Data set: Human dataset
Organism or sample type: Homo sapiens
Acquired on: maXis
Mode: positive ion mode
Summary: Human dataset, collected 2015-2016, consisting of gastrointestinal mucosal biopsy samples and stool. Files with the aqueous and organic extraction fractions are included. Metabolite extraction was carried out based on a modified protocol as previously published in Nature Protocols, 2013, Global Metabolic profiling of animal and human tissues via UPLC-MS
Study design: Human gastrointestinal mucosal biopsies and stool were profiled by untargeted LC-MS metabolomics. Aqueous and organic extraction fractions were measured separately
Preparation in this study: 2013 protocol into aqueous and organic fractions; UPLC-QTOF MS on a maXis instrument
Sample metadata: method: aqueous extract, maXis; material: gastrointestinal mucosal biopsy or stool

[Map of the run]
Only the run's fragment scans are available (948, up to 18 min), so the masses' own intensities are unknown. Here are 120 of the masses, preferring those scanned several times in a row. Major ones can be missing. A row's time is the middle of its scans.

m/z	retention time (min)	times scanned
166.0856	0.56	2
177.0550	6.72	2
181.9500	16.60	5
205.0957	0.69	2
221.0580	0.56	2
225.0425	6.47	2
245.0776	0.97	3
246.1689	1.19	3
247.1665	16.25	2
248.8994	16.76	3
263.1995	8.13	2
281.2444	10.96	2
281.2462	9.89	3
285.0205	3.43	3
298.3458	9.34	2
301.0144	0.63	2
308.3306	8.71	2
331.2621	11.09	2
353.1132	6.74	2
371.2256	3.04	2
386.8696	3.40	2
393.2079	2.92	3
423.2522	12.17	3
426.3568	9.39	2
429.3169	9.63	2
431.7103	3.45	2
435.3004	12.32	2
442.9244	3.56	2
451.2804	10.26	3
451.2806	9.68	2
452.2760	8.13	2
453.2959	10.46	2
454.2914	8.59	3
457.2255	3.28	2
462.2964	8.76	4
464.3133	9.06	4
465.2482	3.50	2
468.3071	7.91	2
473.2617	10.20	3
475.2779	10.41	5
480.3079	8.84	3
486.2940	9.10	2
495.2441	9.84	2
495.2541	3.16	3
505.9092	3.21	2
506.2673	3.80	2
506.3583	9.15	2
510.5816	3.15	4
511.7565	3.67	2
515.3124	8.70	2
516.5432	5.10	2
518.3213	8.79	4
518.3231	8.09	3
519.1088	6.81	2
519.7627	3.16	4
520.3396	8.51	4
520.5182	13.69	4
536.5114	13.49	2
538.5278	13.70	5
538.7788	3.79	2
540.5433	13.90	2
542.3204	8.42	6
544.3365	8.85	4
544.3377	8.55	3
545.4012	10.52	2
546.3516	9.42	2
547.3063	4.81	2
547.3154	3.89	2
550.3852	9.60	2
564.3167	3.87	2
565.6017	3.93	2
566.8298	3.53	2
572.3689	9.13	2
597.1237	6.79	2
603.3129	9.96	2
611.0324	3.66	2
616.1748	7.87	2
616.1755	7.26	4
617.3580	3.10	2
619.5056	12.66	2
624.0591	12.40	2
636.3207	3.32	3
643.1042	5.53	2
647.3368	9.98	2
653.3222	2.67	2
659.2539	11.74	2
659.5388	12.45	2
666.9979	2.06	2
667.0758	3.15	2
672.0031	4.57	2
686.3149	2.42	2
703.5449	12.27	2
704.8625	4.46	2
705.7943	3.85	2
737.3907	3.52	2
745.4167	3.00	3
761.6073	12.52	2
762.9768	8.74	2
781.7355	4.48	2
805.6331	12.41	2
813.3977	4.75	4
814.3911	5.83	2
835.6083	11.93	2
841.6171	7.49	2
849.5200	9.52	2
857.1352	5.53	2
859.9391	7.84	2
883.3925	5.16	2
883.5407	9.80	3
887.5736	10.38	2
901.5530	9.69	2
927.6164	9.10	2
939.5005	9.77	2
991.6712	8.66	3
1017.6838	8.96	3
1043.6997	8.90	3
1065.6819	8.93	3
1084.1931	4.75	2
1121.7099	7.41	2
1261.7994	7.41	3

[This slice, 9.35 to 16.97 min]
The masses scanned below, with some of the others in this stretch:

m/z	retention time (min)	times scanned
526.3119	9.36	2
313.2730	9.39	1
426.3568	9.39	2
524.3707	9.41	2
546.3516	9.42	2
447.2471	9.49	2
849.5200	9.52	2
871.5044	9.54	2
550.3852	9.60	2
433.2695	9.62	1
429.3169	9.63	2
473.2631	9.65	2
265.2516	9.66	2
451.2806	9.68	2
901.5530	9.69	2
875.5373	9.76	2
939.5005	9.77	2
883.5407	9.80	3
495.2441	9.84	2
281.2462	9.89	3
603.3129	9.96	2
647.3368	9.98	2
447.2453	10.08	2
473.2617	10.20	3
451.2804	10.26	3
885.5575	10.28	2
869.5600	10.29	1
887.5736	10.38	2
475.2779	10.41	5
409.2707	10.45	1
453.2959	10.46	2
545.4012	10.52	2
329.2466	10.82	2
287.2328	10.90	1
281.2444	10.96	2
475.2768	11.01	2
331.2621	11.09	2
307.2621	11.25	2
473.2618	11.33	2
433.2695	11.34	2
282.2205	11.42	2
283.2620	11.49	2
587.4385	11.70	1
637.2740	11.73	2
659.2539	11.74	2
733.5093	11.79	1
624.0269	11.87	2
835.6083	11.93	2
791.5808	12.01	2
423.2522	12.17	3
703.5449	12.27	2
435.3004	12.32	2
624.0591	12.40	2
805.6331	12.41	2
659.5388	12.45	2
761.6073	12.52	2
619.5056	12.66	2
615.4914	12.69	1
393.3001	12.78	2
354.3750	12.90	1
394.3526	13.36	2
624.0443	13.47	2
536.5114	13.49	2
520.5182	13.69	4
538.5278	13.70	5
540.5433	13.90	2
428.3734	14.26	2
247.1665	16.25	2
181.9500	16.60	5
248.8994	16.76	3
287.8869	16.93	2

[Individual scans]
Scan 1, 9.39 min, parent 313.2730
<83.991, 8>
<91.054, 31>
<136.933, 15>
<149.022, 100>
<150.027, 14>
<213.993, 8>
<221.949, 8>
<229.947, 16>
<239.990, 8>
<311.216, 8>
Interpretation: Best ion formula, uncertain: C19H37O3+. Much of the strong signal is not assigned to this ion.

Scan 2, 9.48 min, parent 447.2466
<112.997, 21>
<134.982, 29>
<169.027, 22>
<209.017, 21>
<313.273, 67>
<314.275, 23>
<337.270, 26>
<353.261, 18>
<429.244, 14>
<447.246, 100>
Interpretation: Tentatively CCCCCCCCCCCCCCCC(=O)OCC(O)COP(=O)(O)OC or a related isomer (C20H41O7P, [M+Na]+). Class: Glycerophospholipids. This scan alone may not settle the call.
Peaks:
  m/z 134.982 CH5NaO4P+
  m/z 209.017 C4H11NaO6P+
  m/z 313.273 C19H37O3+ (CH4NaO4P lost)
  m/z 337.270 C19H38NaO3+ (CH3O4P lost)
  m/z 447.246 C20H41NaO7P+ precursor

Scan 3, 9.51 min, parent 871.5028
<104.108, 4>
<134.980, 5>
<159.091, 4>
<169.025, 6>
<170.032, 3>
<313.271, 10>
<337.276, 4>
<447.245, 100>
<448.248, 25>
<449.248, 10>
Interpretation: Elutes with scan 2, and together they fit one molecule, C20H41O7P, as [M+Na]+ there and [2M+Na]+ here. That would make the ion C40H82NaO14P2+.
Peaks:
  m/z 134.980 CH5NaO4P+
  m/z 313.271 C19H37O3+

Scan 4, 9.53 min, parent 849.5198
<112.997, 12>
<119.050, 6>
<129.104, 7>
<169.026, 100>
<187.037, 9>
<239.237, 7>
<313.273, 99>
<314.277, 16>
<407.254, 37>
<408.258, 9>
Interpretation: Appears at about the same time as scan 2, and together they fit one molecule, C20H41O7P, as [M+Na]+ there and [2M+H]+ here. That would make the ion C40H83O14P2+.
Peaks:
  m/z 169.026 C4H10O5P+
  m/z 239.237 C16H31O+
  m/z 313.273 C19H37O3+

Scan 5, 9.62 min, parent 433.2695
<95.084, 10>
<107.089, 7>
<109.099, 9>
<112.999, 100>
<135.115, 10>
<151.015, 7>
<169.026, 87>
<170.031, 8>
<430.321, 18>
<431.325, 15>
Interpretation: Best ion formula, uncertain: C22H42O6P+.
Peaks:
  m/z 95.084 C7H11+
  m/z 112.999 CH6O4P+
  m/z 151.015 C4H8O4P+
  m/z 169.026 C4H10O5P+
Ranked candidates for C22H41O6P [M+H]+:
  CCCCCCCCC=CCCCCCCCC(=O)OCC1COP(=O)(OC)O1 15%
  something else 85%

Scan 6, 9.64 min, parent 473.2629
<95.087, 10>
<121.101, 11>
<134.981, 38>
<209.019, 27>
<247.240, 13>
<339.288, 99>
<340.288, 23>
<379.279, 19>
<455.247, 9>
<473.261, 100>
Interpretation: Tentatively CCCCCCCCC=CCCCCCCCC(=O)OCC(O)COP(=O)(O)OC or a related isomer (C22H43O7P, [M+Na]+). Class: Glycerophospholipids.
Peaks:
  m/z 121.101 C9H13+
  m/z 134.981 CH5NaO4P+
  m/z 379.279 C21H40NaO4+ (CH3O3P lost)
  m/z 473.261 C22H43NaO7P+ precursor

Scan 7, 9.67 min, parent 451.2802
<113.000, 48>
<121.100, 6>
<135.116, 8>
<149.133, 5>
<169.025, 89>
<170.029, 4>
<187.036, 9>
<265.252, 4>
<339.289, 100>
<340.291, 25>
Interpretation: Comes out with scan 6, and together they fit one molecule, C22H43O7P, as [M+Na]+ there and [M+H]+ here. Tentatively CCCCCCCCC=CCCCCCCCC(=O)OCC(O)COP(=O)(O)OC or a related isomer (C22H43O7P, [M+H]+). Class: Glycerophospholipids.
Peaks:
  m/z 113.000 CH6O4P+
  m/z 121.100 C9H13+
  m/z 135.116 C10H15+
  m/z 149.133 C11H17+
  m/z 169.025 C4H10O5P+
  m/z 187.036 C4H12O6P+
  m/z 265.252 C18H33O+ (C4H11O6P lost)
  m/z 339.289 C21H39O3+ (CH5O4P lost)

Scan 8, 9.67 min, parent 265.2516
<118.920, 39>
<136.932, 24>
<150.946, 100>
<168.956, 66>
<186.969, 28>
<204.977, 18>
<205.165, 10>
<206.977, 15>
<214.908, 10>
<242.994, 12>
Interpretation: Ion formula C18H33O+; adduct and structure open. This scan alone may not settle the call. Much of the strong signal is not assigned to this ion.

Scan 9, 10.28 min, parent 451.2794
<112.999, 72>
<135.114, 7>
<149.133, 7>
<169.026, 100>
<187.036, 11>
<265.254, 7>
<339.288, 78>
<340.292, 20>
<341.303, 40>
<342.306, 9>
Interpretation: Tentatively CCCCCCCCC=CCCCCCCCC(=O)OCC(O)COP(=O)(O)OC or a related isomer (C22H43O7P, [M+H]+).
Peaks:
  m/z 112.999 CH6O4P+
  m/z 149.133 C11H17+
  m/z 169.026 C4H10O5P+
  m/z 187.036 C4H12O6P+
  m/z 339.288 C21H39O3+ (CH5O4P lost)
  m/z 341.303 C21H41O3+ (CH3O4P lost)

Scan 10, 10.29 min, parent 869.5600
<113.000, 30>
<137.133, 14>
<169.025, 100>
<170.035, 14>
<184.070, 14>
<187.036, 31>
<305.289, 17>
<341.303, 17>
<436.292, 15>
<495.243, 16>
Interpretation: Best ion formula, uncertain: C44H87O12P2+. Another ion of the same compound would help confirm this.
Peaks:
  m/z 113.000 CH6O4P+
  m/z 169.025 C4H10O5P+
  m/z 187.036 C4H12O6P+
  m/z 341.303 C21H41O3+

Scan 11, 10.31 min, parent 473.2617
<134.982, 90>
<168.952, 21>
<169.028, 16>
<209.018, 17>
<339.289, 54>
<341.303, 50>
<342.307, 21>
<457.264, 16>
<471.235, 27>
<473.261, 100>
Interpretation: Comes out with scan 9, and the two masses fit one molecule, C22H43O7P, as [M+H]+ there and [M+Na]+ here. So this ion is probably C22H43NaO7P+.
Peaks:
  m/z 134.982 CH5NaO4P+
  m/z 168.952 C2H2O7P+
  m/z 339.289 C21H39O3+ (CH4NaO4P lost)
  m/z 341.303 C21H41O3+ (CH2NaO4P lost)
  m/z 473.261 C22H43NaO7P+ precursor
Ranked candidates for C22H43O7P [M+Na]+:
  CCCCCCCCC=CCCCCCCCC(=O)OCC(O)COP(=O)(O)OC 45%
  CCCCCCCCC=CCCCCCCCC(=O)OC(CO)COP(=O)(O)OC 5%
  (2-methoxy-3-phosphonooxypropyl) (Z)-octadec-9-enoate, CCCCCCCCC=CCCCCCCCC(=O)OCC(COP(=O)(O)O)OC 3%
  something else 47%

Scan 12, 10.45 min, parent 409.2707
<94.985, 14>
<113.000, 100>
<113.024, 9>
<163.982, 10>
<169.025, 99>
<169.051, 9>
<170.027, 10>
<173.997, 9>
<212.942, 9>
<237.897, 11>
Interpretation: By mass alone: 113.024 C5H5O3+. No confident formula. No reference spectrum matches.

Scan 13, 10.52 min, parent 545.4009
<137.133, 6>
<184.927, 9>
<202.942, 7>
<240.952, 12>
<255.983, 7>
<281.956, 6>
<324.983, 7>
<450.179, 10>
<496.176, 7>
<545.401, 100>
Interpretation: Best ion formula, uncertain: C28H58NaO8+. Another ion of the same compound would help confirm this.

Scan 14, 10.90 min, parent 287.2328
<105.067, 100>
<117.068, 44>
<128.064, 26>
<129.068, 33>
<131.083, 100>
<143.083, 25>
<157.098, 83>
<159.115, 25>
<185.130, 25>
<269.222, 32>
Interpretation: Losses from the precursor: H2O to 269.222. No confident formula. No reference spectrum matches.

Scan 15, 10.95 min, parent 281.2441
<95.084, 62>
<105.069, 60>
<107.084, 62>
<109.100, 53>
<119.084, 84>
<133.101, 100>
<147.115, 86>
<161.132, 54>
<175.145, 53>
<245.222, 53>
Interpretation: C18H33O2+; most likely C18H32O2 as [M+H]+. No structure assigned.
Peaks:
  m/z 95.084 C7H11+ (C11H22O2 lost)
  m/z 105.069 C8H9+
  m/z 107.084 C8H11+ (C10H22O2 lost)
  m/z 109.100 C8H13+ (C10H20O2 lost)
  m/z 133.101 C10H13+
  m/z 147.115 C11H15+

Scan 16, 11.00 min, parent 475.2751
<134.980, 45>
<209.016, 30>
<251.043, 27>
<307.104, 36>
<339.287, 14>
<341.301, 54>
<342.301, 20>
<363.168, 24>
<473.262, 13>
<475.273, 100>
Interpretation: Best ion formula, uncertain: C22H45NaO7P+. This scan alone may not settle the call.

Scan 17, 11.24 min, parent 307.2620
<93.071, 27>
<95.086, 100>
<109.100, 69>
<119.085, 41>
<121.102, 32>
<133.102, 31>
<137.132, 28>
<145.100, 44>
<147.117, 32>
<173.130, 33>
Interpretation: A weak lead: FA 20:3, C20H34O2, [M+H]+.
Peaks:
  m/z 95.086 C7H11+
  m/z 109.100 C8H13+ (C12H22O2 lost)
  m/z 119.085 C9H11+ (C11H24O2 lost)
  m/z 121.102 C9H13+ (C11H22O2 lost)
  m/z 133.102 C10H13+ (C10H22O2 lost)
  m/z 137.132 C10H17+ (C10H18O2 lost)
  m/z 145.100 C11H13+
  m/z 147.117 C11H15+ (C9H20O2 lost)

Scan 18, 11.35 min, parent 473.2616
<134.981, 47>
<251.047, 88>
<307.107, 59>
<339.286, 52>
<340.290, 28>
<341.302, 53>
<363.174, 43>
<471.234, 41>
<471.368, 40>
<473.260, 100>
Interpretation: Best ion formula, uncertain: C22H43NaO7P+. This scan alone may not settle the call.

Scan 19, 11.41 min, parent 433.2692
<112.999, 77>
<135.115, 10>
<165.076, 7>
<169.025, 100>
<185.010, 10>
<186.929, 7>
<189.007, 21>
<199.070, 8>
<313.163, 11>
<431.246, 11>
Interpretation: Best ion formula, uncertain: C22H42O6P+. This scan alone may not settle the call.
Peaks:
  m/z 112.999 CH6O4P+
  m/z 169.025 C4H10O5P+

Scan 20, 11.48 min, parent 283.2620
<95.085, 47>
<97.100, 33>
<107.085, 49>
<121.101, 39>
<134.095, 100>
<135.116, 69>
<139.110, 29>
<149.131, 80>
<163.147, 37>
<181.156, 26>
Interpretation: Ion formula C18H35O2+; adduct and structure open. This scan alone may not settle the call. Much of the strong signal is not assigned to this ion.

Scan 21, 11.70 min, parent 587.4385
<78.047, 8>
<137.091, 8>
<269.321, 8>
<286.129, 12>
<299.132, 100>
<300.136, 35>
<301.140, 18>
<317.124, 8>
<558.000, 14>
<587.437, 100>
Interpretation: No confident formula. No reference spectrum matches.

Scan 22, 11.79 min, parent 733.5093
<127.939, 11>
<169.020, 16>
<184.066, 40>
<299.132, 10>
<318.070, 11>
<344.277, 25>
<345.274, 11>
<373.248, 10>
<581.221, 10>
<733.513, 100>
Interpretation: Best ion formula, uncertain: C41H75NaO7P+. Another ion of the same compound would help confirm this.

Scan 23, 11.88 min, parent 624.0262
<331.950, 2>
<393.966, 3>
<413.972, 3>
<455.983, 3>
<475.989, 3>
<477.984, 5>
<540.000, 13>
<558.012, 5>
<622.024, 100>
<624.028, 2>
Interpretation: Reads as inorganic or metal-containing ion. This scan alone may not settle the call.

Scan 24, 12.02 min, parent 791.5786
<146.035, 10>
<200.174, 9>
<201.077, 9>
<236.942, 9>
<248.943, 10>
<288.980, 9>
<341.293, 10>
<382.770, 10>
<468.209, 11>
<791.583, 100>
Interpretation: Best ion formula, uncertain: C46H81NO7P+. The selected precursor is its M+1 isotope peak.

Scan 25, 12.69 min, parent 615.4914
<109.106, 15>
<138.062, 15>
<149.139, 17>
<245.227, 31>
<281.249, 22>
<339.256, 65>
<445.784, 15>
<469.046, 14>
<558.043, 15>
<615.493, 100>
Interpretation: By mass alone: 149.139 C5H17N4O+. No confident formula. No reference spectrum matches.

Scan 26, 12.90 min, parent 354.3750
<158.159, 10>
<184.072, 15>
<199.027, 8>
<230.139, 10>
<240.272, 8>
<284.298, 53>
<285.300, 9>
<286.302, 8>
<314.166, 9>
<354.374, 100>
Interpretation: Ion formula C23H48NO+; adduct and structure open. This scan alone may not settle the call.

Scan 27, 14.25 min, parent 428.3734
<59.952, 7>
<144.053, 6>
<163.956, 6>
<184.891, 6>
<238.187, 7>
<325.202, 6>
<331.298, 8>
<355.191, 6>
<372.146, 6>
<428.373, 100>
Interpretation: Best ion formula, uncertain: C25H50NO4+. This scan alone may not settle the call.

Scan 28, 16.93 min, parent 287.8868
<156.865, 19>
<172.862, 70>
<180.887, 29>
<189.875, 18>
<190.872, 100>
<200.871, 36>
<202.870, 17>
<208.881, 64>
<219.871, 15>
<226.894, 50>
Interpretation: Reads as inorganic or metal-containing ion. This scan alone may not settle the call.

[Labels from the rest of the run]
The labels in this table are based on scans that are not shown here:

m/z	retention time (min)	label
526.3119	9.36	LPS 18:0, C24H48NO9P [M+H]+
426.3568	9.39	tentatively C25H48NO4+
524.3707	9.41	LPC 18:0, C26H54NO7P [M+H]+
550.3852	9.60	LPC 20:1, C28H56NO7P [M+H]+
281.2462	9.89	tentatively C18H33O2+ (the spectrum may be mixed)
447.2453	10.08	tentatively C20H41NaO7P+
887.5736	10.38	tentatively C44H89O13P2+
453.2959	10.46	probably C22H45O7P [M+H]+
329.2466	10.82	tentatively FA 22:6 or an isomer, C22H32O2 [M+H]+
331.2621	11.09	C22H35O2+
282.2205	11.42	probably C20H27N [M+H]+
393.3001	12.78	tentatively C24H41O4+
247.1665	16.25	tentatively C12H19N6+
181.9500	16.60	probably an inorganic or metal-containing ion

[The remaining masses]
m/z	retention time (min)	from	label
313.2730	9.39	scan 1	tentatively C19H37O3+ (the spectrum may be mixed)
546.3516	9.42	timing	probably [M+Na]+ of the molecule that gives 524.3707 (LPC 18:0)
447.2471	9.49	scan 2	tentatively CCCCCCCCCCCCCCCC(=O)OCC(O)COP(=O)(O)OC or an isomer, C20H41O7P [M+Na]+
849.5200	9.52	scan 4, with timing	probably [2M+H]+ of the molecule that gives 447.2471 (tentatively CCCCCCCCCCCCCCCC(=O)OCC(O)COP(=O)(O)OC or an isomer)
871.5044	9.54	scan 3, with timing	probably [2M+Na]+ of the molecule that gives 447.2471 (tentatively CCCCCCCCCCCCCCCC(=O)OCC(O)COP(=O)(O)OC or an isomer)
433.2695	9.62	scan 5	tentatively C22H42O6P+
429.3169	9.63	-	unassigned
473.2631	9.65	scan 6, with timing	probably [M+Na]+ of the molecule that gives 451.2806 (tentatively CCCCCCCCC=CCCCCCCCC(=O)OCC(O)COP(=O)(O)OC or an isomer)
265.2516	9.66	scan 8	probably C18H33O+ (the spectrum may be mixed)
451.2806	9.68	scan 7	tentatively CCCCCCCCC=CCCCCCCCC(=O)OCC(O)COP(=O)(O)OC or an isomer, C22H43O7P [M+H]+
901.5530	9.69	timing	probably [2M+H]+ of the molecule that gives 451.2806 (tentatively CCCCCCCCC=CCCCCCCCC(=O)OCC(O)COP(=O)(O)OC or an isomer)
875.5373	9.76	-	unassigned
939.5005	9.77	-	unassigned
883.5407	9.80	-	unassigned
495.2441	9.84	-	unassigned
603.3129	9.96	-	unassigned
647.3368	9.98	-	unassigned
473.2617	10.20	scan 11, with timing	probably [M+Na]+ of the molecule that gives 451.2804 (tentatively CCCCCCCCC=CCCCCCCCC(=O)OCC(O)COP(=O)(O)OC or an isomer)
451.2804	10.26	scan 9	tentatively CCCCCCCCC=CCCCCCCCC(=O)OCC(O)COP(=O)(O)OC or an isomer, C22H43O7P [M+H]+
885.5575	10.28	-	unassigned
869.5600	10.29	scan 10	tentatively C44H87O12P2+
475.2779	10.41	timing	probably [M+Na]+ of the molecule that gives 453.2959 (C22H45O7P)
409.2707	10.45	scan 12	unassigned
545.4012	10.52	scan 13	tentatively C28H58NaO8+
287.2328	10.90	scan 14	unassigned
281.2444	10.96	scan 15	probably C18H32O2 [M+H]+
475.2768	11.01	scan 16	tentatively C22H45NaO7P+
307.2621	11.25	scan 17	tentatively FA 20:3, C20H34O2 [M+H]+
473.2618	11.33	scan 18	tentatively C22H43NaO7P+
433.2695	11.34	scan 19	tentatively C22H42O6P+
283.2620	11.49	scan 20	probably C18H35O2+ (the spectrum may be mixed)
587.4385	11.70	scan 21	unassigned
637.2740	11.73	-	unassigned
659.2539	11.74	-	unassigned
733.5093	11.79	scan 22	tentatively C41H75NaO7P+
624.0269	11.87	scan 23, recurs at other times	probably an inorganic or metal-containing ion (perhaps background, or a peak's tail)
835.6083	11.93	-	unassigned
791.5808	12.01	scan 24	perhaps an isotope peak of C46H81NO7P+
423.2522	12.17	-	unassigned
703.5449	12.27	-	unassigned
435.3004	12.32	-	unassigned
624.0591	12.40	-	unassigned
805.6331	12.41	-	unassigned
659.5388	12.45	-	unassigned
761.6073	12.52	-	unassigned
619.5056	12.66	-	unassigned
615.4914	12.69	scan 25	unassigned
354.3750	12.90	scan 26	probably C23H48NO+
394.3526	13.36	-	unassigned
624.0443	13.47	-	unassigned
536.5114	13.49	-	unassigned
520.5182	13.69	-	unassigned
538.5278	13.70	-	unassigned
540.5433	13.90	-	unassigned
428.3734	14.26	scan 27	tentatively C25H50NO4+
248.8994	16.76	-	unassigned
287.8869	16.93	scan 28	probably an inorganic or metal-containing ion

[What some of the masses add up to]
- At 9.41 min, 2 masses probably come from one molecule, LPC 18:0 (C26H54NO7P): 524.3707 [M+H]+ and 546.3516 [M+Na]+.
- At 9.49 min, 3 masses probably come from one molecule, tentatively CCCCCCCCCCCCCCCC(=O)OCC(O)COP(=O)(O)OC or an isomer (C20H41O7P): 447.2471 [M+Na]+, 849.5200 [2M+H]+ and 871.5044 [2M+Na]+.
- At 9.68 min, 3 masses probably come from one molecule, tentatively CCCCCCCCC=CCCCCCCCC(=O)OCC(O)COP(=O)(O)OC or an isomer (C22H43O7P): 451.2806 [M+H]+, 473.2631 [M+Na]+ and 901.5530 [2M+H]+.
- At 10.26 min, 2 masses probably come from one molecule, tentatively CCCCCCCCC=CCCCCCCCC(=O)OCC(O)COP(=O)(O)OC or an isomer (C22H43O7P): 451.2804 [M+H]+ and 473.2617 [M+Na]+.
- At 10.46 min, 2 masses probably come from one molecule, C22H45O7P: 453.2959 [M+H]+ and 475.2779 [M+Na]+.